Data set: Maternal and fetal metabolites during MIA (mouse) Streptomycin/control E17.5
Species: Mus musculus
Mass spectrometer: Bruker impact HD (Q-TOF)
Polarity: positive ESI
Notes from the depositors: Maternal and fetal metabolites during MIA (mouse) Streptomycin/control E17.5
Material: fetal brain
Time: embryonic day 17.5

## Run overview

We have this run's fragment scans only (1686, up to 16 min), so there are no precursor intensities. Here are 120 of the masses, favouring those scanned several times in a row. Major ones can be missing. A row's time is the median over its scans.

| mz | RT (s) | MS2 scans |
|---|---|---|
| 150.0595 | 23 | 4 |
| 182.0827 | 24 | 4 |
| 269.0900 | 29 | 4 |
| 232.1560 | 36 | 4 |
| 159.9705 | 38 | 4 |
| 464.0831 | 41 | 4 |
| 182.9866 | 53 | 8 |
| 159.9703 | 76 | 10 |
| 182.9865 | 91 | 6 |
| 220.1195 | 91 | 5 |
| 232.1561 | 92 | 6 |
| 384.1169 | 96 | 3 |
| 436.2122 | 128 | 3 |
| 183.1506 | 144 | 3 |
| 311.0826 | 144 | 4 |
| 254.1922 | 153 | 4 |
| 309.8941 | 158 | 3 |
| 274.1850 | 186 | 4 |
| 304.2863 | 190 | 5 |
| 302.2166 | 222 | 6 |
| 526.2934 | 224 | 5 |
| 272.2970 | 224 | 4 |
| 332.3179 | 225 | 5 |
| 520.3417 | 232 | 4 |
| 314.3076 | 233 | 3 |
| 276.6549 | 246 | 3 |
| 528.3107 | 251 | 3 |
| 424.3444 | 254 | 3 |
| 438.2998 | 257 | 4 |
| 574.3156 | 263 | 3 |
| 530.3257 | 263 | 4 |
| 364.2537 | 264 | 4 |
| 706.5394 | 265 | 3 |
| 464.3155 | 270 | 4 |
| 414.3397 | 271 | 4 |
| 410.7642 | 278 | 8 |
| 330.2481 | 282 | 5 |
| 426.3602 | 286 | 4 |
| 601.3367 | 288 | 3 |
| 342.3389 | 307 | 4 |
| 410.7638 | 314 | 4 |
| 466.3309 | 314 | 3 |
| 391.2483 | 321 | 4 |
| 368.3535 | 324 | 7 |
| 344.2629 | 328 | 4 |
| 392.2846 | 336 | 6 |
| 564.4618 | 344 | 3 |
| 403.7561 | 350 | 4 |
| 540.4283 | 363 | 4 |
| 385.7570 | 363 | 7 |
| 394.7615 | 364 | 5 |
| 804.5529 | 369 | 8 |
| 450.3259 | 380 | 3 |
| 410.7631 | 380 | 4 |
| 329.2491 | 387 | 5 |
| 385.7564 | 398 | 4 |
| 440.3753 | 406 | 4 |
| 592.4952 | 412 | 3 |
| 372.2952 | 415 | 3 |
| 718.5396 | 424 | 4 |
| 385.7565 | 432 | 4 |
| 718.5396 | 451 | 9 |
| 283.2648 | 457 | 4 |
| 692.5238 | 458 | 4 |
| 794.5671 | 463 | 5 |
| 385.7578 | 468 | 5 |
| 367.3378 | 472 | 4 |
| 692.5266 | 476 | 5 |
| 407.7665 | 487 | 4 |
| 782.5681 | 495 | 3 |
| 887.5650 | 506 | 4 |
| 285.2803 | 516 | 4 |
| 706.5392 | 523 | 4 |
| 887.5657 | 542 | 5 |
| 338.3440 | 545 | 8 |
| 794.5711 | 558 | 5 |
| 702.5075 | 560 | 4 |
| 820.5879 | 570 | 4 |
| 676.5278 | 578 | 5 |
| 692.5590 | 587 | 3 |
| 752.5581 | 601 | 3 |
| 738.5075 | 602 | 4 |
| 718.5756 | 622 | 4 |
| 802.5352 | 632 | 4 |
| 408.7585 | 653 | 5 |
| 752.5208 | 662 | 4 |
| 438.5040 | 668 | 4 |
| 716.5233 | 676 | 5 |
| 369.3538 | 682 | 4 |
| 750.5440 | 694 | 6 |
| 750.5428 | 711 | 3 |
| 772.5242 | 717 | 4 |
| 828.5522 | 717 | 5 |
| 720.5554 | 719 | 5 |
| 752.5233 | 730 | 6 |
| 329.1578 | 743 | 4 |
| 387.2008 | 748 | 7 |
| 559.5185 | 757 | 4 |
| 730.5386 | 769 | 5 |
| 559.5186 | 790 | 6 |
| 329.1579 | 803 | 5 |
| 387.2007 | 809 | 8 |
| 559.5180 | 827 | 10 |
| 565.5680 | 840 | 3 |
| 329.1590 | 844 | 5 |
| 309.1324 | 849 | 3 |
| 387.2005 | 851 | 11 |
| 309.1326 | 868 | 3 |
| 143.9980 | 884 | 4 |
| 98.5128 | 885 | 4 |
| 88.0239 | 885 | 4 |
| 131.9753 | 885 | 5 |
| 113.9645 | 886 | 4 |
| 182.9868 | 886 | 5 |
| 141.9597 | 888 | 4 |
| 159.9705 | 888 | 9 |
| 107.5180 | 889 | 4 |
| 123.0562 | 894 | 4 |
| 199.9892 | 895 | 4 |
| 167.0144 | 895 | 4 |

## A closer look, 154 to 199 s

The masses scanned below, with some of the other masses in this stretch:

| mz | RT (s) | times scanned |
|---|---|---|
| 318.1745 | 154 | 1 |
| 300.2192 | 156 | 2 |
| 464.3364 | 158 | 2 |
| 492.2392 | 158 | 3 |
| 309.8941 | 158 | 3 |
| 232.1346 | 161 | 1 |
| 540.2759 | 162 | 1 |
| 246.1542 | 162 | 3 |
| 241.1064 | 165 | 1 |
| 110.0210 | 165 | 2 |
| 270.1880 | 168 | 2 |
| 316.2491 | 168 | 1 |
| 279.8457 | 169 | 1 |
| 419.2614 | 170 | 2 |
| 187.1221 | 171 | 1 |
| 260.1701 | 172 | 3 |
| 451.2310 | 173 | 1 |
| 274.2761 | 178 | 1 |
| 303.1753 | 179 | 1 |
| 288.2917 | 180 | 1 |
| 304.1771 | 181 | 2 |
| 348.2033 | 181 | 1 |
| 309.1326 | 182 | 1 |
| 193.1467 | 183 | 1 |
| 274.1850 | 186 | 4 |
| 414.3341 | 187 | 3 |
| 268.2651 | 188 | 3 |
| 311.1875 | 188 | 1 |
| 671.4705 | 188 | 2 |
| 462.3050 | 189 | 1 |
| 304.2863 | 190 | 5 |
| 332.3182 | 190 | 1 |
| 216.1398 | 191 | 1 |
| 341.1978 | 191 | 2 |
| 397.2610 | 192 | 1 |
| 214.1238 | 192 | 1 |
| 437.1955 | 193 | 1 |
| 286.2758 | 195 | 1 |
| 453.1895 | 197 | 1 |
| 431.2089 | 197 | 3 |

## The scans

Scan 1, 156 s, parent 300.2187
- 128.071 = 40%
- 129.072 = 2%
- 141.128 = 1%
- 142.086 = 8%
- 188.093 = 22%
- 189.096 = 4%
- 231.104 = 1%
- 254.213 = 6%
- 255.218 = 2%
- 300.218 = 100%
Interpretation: C16H30NO4+; most likely C16H29NO4 as [M+H]+. No structure assigned.
Candidates for C16H29NO4 [M+H]+, with the chance of each: 0.22 4-(2-ethylhexoxy)-4-oxo-2-pyrrolidin-1-ylbutanoic acid, CCCCC(CC)COC(=O)CC(C(=O)O)N1CCCC1 | 0.08 CCCCC(CC)COC(=O)CCN1CCCC1C(=O)O (in silico) | 0.70 none of these
Assigned peaks: 128.071 = C6H10NO2+ | 142.086 = C7H12NO2+ | 188.093 = C8H14NO4+ | 254.213 = C15H28NO2+ (CH2O2 lost) | 300.218 = C16H30NO4+ (precursor)

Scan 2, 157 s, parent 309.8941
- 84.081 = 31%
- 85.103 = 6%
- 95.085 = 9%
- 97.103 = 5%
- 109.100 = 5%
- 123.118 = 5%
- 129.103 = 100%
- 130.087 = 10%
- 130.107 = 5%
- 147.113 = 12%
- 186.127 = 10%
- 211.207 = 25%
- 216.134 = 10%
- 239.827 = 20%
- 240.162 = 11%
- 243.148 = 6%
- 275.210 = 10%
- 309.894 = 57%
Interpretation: Low-mass fragments fit 85.103 C6H13+, 84.081 C5H10N+. Commonly read as 84.081 (lysine or pipecolate immonium), though other structures fit. Formula: undetermined. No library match.

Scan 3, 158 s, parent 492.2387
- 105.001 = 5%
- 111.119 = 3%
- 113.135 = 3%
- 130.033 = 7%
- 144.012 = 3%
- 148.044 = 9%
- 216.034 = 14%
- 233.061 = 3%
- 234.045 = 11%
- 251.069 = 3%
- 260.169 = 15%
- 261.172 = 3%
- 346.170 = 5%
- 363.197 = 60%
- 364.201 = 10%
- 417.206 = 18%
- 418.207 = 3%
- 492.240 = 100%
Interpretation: C21H38N3O8S+; most likely C21H37N3O8S as [M+H]+. No structure assigned. Likely class: Carboxylic acids and derivatives.
Assigned peaks: 105.001 = C3H5O2S+ | 111.119 = C8H15+ | 113.135 = C8H17+ | 130.033 = C5H8NOS+ | 144.012 = C5H6NO2S+ | 148.044 = C5H10NO2S+ | 216.034 = C8H10NO4S+ | 234.045 = C8H12NO5S+ | 251.069 = C11H11N2O5+ | 363.197 = C16H31N2O5S+ | 417.206 = C19H33N2O6S+ (C2H5NO2 lost) | 492.240 = C21H38N3O8S+ (precursor)

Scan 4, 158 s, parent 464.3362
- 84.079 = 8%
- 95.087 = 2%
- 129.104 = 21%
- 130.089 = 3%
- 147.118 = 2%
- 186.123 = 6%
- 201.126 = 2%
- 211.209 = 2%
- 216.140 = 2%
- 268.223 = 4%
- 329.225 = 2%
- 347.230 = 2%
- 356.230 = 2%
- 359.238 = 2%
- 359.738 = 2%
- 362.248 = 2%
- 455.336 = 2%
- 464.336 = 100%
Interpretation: Low-mass fragments fit 95.087 C7H11+. Formula: undetermined. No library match.

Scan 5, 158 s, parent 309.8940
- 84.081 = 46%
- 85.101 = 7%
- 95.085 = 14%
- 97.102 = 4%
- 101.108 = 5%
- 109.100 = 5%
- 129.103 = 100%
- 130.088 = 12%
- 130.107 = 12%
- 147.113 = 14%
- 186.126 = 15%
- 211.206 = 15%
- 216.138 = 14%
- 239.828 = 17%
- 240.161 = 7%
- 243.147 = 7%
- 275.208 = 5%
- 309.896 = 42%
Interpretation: Low-mass fragments fit 85.101 C6H13+, 84.081 C5H10N+. Commonly read as 84.081 (lysine or pipecolate immonium), though other structures fit. Formula: undetermined. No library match.

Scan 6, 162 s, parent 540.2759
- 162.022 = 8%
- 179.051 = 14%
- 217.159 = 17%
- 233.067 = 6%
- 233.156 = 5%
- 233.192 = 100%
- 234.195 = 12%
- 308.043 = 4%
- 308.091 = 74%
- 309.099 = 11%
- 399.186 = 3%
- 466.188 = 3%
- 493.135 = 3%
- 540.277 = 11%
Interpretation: C26H42N3O7S+; most likely C26H41N3O7S as [M+H]+. No structure assigned. Likely class: Carboxylic acids and derivatives.
Assigned peaks: 233.067 = C9H13O7+ | 233.156 = C15H21O2+ | 233.192 = C16H25O+ | 309.099 = C15H17O7+ | 540.277 = C26H42N3O7S+ (precursor)

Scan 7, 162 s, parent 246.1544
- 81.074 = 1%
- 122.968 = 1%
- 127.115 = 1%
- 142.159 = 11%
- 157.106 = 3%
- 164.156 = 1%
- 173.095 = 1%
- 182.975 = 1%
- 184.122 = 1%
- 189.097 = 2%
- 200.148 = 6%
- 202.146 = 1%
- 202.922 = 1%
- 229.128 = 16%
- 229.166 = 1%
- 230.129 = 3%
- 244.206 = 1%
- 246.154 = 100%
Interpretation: Tentatively 2-octyl-1,3-thiazolidine-4-carboxylic acid, CCCCCCCCC1NC(C(=O)O)CS1 (C12H23NO2S, [M+H]+).
Candidates for C12H23NO2S [M+H]+, with the chance of each: 0.59 2-octyl-1,3-thiazolidine-4-carboxylic acid, CCCCCCCCC1NC(C(=O)O)CS1 | 0.41 none of these
Assigned peaks: 142.159 = C9H20N+ | 157.106 = C9H17S+ (C3H7NO2 lost) | 189.097 = C9H17O2S+ (C3H7N lost) | 200.148 = C11H22NS+ (CH2O2 lost) | 229.128 = C12H21O2S+ (NH3 lost) | 246.154 = C12H24NO2S+ (precursor)

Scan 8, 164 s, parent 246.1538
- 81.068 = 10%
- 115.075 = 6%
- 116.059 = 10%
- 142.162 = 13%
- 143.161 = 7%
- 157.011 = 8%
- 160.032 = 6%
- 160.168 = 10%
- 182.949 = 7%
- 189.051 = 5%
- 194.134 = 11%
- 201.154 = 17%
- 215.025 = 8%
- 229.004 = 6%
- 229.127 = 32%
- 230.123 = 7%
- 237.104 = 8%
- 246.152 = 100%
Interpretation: The ion is C12H24NO2S+. This scan alone may not settle the call.

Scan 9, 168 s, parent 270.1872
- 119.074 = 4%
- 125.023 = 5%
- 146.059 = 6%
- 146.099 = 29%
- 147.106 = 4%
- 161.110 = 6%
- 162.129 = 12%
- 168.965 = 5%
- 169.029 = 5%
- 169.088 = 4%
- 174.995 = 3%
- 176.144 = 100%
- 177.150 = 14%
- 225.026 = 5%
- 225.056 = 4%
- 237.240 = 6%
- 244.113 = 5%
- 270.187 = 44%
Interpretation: Low-mass fragments fit 162.129 C11H16N+. Candidate ion formulas, none certain: C18H24NO+ 0.41. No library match.

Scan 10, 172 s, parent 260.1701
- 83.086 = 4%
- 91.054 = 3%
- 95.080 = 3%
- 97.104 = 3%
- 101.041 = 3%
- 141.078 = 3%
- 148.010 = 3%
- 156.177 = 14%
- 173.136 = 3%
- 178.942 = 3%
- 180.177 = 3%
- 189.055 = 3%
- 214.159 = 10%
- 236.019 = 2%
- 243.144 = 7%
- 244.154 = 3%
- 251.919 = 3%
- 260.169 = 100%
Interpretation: Mass differences fit NH3 to 243.144. Low-mass fragments fit 156.177 C10H22N+, 83.086 C6H11+. Formula: undetermined. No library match.

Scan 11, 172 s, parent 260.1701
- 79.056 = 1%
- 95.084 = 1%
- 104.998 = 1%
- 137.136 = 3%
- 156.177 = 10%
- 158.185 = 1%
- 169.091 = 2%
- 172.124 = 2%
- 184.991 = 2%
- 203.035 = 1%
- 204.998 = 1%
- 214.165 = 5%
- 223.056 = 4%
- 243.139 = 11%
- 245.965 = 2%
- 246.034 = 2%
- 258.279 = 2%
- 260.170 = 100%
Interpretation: Mass differences fit CH2O2 to 214.165. Low-mass fragments fit 156.177 C10H22N+. Formula: undetermined. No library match.

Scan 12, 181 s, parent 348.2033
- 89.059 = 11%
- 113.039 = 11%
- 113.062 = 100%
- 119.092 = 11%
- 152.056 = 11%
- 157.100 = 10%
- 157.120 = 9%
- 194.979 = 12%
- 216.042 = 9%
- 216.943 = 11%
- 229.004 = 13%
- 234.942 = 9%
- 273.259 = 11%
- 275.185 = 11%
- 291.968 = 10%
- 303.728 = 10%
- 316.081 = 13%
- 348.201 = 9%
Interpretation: Tentative composition C16H30NO7+.
Candidates for C16H26O7 [M+NH4]+, with the chance of each: 0.43 Tetraethylene glycol dimethacrylate, C=C(C)C(=O)OCCOCCOCCOCCOC(=O)C(=C)C | 0.57 none of these
Assigned peaks: 113.039 = C9H5+ | 113.062 = C6H9O2+ | 152.056 = C4H10NO5+ | 275.185 = C14H27O5+ (C2H3NO2 lost) | 348.201 = C16H30NO7+ (precursor)

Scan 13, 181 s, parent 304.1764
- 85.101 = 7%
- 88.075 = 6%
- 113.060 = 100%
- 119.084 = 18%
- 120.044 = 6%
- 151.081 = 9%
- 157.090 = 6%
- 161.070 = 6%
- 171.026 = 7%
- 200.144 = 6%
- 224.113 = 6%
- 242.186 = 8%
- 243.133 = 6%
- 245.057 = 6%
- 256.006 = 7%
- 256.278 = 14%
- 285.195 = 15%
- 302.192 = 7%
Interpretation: C14H26NO6+; most likely C14H22O6 as [M+NH4]+. No structure assigned. This scan alone may not settle the call.
Candidates for C14H22O6 [M+NH4]+, with the chance of each: 0.45 C=C(C)C(=O)OCCOCCOCCOC(=O)C(=C)C | 0.04 CC=CC(=O)OCCOCCOCCOC(=O)C=CC | 0.51 none of these
Assigned peaks: 85.101 = C6H13+ | 113.060 = C6H9O2+ | 224.113 = C8H18NO6+ (C6H8 lost)

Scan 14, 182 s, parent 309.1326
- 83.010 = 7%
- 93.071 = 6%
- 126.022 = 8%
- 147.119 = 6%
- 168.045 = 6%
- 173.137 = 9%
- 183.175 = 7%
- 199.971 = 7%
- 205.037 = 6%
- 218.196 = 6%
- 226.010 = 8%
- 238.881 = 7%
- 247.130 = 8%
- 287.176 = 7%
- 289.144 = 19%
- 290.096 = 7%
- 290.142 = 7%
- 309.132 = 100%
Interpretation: Appears at about the same time as scan 13, and the two masses fit one molecule, C14H22O6, as [M+NH4]+ there and [M+Na]+ here. That would make the ion C14H22NaO6+.

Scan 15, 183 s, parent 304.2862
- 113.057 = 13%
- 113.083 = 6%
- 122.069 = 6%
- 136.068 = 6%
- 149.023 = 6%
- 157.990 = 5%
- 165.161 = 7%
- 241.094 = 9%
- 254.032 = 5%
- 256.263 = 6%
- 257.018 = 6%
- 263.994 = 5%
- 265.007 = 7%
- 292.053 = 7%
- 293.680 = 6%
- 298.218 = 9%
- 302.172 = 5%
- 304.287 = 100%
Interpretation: Tentative composition C17H38NO3+. This scan alone may not settle the call.

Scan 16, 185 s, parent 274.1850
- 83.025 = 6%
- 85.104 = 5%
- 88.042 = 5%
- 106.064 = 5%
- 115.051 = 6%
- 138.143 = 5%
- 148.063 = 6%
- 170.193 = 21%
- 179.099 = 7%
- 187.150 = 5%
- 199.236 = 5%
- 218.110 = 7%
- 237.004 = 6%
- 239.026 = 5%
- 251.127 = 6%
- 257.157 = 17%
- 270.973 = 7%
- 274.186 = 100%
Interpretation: Low-mass fragments fit 170.193 C11H24N+. Formula: undetermined. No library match.

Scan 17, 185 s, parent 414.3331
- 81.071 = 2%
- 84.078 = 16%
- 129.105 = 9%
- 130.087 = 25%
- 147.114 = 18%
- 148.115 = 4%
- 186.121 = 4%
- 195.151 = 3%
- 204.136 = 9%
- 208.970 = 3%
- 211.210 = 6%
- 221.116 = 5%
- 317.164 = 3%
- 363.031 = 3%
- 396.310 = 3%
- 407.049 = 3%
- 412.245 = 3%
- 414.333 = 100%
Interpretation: C22H44N3O4+; most likely C22H43N3O4 as [M+H]+. No structure assigned.

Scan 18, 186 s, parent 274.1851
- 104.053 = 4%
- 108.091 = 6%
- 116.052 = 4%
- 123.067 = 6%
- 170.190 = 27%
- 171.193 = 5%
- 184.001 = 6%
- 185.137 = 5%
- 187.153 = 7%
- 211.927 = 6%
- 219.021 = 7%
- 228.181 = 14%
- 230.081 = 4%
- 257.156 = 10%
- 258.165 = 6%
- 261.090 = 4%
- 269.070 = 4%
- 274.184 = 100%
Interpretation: Mass differences fit CH2O2 to 228.181. Low-mass fragments fit 170.190 C11H24N+. Formula: undetermined. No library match.

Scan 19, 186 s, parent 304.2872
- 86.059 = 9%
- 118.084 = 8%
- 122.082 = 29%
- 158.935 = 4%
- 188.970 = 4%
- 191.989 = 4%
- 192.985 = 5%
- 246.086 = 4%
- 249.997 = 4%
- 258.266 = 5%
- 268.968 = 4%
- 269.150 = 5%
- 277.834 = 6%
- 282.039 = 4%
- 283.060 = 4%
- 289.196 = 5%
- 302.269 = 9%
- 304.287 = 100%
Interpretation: Tentative composition C17H38NO3+. This scan alone may not settle the call.

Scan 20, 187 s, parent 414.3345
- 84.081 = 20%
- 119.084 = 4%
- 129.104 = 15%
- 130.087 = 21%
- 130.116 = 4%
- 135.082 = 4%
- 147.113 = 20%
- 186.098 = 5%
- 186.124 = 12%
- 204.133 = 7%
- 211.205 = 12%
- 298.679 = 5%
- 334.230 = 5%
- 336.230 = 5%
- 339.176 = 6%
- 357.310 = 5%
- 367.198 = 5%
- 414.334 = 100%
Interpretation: Tentative composition C22H44N3O4+.
Candidates for C22H43N3O4 [M+H]+, with the chance of each: 0.13 CCCCCCCCCCCCCC(=O)NCC(=O)NC(CCCCN)C(=O)O (in silico) | 0.87 none of these
Assigned peaks: 84.081 = C5H10N+ | 119.084 = C4H11N2O2+ | 129.104 = C6H13N2O+ | 130.087 = C6H12NO2+ | 135.082 = C9H11O+ | 147.113 = C6H15N2O2+ | 186.124 = C8H16N3O2+ | 414.334 = C22H44N3O4+ (precursor)

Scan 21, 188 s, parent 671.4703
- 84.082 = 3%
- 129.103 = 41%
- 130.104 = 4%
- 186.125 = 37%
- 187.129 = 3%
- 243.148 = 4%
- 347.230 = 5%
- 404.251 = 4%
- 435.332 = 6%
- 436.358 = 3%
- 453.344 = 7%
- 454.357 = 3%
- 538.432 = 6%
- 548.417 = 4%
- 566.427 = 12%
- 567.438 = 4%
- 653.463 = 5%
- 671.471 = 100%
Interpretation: C33H63N6O8+; most likely C33H62N6O8 as [M+H]+. No structure assigned.
Assigned peaks: 84.082 = C5H10N+ | 129.103 = C6H13N2O+ | 186.125 = C8H16N3O2+ | 243.148 = C10H19N4O3+ | 347.230 = C15H31N4O5+ | 404.251 = C17H34N5O6+ | 454.357 = C26H48NO5+ | 566.427 = C30H56N5O5+ | 653.463 = C33H61N6O7+ (H2O lost) | 671.471 = C33H63N6O8+ (precursor)

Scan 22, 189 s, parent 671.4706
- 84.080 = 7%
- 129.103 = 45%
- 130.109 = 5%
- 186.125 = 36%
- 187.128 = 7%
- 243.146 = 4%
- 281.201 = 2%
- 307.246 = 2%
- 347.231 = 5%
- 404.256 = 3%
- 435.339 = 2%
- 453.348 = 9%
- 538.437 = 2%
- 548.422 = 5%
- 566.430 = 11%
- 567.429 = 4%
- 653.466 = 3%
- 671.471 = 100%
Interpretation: C33H63N6O8+; most likely C33H62N6O8 as [M+H]+. No structure assigned.
Assigned peaks: 84.080 = C5H10N+ | 129.103 = C6H13N2O+ | 186.125 = C8H16N3O2+ | 243.146 = C10H19N4O3+ | 347.231 = C15H31N4O5+ | 404.256 = C17H34N5O6+ | 435.339 = C24H43N4O3+ | 566.430 = C30H56N5O5+ | 567.429 = C29H55N6O5+ | 653.466 = C33H61N6O7+ (H2O lost) | 671.471 = C33H63N6O8+ (precursor)

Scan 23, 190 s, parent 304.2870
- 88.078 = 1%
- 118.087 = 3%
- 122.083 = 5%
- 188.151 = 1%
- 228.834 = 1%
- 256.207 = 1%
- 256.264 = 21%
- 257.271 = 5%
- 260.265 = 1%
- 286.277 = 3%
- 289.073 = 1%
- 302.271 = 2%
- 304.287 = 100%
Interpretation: Tentatively N,N-bis(2-hydroxyethyl)tridecan-1-amine oxide, CCCCCCCCCCCCC[N+]([O-])(CCO)CCO or a related isomer (C17H37NO3, [M+H]+). Likely class: Organonitrogen compounds.
Candidates for C17H37NO3 [M+H]+, with the chance of each: 0.39 N,N-bis(2-hydroxyethyl)tridecan-1-amine oxide, CCCCCCCCCCCCC[N+]([O-])(CCO)CCO | 0.61 none of these
Assigned peaks: 88.078 = C4H10NO+ | 118.087 = C5H12NO2+ | 122.083 = C4H12NO3+ | 256.264 = C16H34NO+ (CH4O2 lost) | 286.277 = C17H36NO2+ (H2O lost) | 304.287 = C17H38NO3+ (precursor)

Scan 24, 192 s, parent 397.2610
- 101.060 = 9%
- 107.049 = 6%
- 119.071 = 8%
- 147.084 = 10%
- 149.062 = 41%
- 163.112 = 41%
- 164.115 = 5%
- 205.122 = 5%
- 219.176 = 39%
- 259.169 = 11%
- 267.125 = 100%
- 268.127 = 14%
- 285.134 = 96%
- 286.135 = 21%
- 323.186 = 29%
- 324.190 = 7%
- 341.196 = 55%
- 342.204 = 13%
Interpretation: Tentatively CC(C)(C)c1cc(CCC(=O)OCC(CO)(CO)CO)cc(C(C)(C)C)c1O (C22H36O6, [M+H]+).
Candidates for C22H36O6 [M+H]+, with the chance of each: 0.52 CC(C)(C)c1cc(CCC(=O)OCC(CO)(CO)CO)cc(C(C)(C)C)c1O | 0.03 CC(C)(C)c1cc(CCC(=O)C(O)C(CO)(CO)CO)cc(C(C)(C)C)c1O | 0.45 none of these
Assigned peaks: 101.060 = C5H9O2+ | 107.049 = C7H7O+ | 119.071 = C5H11O3+ | 149.062 = C9H9O2+ | 163.112 = C11H15O+ | 205.122 = C13H17O2+ | 219.176 = C15H23O+ | 267.125 = C14H19O5+ | 285.134 = C14H21O6+ | 323.186 = C18H27O5+ (C4H10O lost) | 341.196 = C18H29O6+ (C4H8 lost)

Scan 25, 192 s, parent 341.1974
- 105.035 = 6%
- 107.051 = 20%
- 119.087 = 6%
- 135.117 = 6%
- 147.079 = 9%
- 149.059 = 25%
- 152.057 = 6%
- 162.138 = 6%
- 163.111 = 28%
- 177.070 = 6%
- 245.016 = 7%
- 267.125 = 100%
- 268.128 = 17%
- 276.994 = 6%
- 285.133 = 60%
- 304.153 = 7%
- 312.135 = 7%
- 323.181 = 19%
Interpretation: C18H29O6+; most likely C18H28O6 as [M+H]+. No structure assigned.
Candidates for C18H28O6 [M+H]+, with the chance of each: 0.21 CC(C)(C)c1cc(CCC(=O)OCC(CO)(CO)CO)ccc1O (in silico) | 0.79 none of these
Assigned peaks: 105.035 = C7H5O+ | 107.051 = C7H7O+ | 119.087 = C9H11+ | 135.117 = C10H15+ | 149.059 = C9H9O2+ | 177.070 = C14H9+ | 267.125 = C14H19O5+ (C4H10O lost) | 285.133 = C14H21O6+ (C4H8 lost)

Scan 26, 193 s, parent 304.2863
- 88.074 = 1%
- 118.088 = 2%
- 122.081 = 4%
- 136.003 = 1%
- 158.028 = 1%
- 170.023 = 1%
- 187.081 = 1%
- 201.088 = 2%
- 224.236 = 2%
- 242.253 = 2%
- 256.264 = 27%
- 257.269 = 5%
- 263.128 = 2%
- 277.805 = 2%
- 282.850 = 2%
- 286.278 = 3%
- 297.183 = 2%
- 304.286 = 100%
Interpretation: Tentative composition C17H38NO3+.
Assigned peaks: 118.088 = C5H12NO2+ | 122.081 = C4H12NO3+ | 256.264 = C16H34NO+ (CH4O2 lost) | 286.278 = C17H36NO2+ (H2O lost) | 304.286 = C17H38NO3+ (precursor)

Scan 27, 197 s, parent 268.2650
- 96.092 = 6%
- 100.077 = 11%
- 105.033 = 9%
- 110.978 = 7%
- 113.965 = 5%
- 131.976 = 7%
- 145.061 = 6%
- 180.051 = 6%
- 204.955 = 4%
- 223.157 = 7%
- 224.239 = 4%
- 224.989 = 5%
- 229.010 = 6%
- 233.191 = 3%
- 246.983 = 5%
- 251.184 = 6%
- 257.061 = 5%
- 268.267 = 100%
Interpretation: Tentative composition C17H34NO+. Another ion of the same compound would help confirm this.

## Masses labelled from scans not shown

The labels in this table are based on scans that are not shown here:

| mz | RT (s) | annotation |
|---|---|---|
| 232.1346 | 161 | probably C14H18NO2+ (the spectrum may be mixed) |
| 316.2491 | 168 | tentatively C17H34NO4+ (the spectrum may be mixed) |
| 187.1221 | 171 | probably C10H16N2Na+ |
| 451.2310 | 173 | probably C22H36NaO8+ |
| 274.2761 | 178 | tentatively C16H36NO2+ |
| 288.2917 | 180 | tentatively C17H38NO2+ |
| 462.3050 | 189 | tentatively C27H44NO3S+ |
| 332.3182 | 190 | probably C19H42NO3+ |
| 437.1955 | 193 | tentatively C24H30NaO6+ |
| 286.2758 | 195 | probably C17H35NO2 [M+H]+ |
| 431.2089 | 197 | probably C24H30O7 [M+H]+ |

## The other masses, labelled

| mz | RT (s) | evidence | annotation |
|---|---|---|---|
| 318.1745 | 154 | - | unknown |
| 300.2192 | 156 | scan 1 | probably C16H29NO4 [M+H]+ |
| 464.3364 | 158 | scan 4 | unknown |
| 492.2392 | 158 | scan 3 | probably C21H37N3O8S [M+H]+ |
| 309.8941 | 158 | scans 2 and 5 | unknown |
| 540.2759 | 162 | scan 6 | probably C26H41N3O7S [M+H]+ |
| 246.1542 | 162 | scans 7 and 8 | tentatively 2-octyl-1,3-thiazolidine-4-carboxylic acid, C12H23NO2S [M+H]+ |
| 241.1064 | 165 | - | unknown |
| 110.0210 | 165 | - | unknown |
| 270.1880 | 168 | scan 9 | unknown |
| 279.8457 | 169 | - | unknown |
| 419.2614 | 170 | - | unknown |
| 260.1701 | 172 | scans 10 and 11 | unknown |
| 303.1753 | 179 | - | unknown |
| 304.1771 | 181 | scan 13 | probably C14H22O6 [M+NH4]+ |
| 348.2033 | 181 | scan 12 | tentatively C16H30NO7+ |
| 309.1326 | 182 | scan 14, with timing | probably [M+Na]+ of the molecule that gives 304.1771 (C14H22O6) |
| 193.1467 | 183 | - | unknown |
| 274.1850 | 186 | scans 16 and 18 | unknown |
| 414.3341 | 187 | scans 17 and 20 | probably C22H43N3O4 [M+H]+ |
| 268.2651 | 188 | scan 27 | tentatively C17H34NO+ |
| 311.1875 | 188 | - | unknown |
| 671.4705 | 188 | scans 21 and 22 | probably C33H62N6O8 [M+H]+ |
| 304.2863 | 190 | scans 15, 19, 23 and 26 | tentatively N,N-bis(2-hydroxyethyl)tridecan-1-amine oxide or an isomer, C17H37NO3 [M+H]+, usually a lab contaminant |
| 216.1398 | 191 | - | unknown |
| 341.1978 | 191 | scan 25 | probably C18H28O6 [M+H]+ |
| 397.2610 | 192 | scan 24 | tentatively CC(C)(C)c1cc(CCC(=O)OCC(CO)(CO)CO)cc(C(C)(C)C)c1O, C22H36O6 [M+H]+, usually a lab contaminant |
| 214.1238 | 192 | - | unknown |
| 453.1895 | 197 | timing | probably [M+Na]+ of the molecule that gives 431.2089 (C24H30O7) |

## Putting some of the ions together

- At 181 s, 2 masses probably come from one molecule, C14H22O6: 304.1771 [M+NH4]+ and 309.1326 [M+Na]+.
- At 197 s, 2 masses probably come from one molecule, C24H30O7: 431.2089 [M+H]+ and 453.1895 [M+Na]+.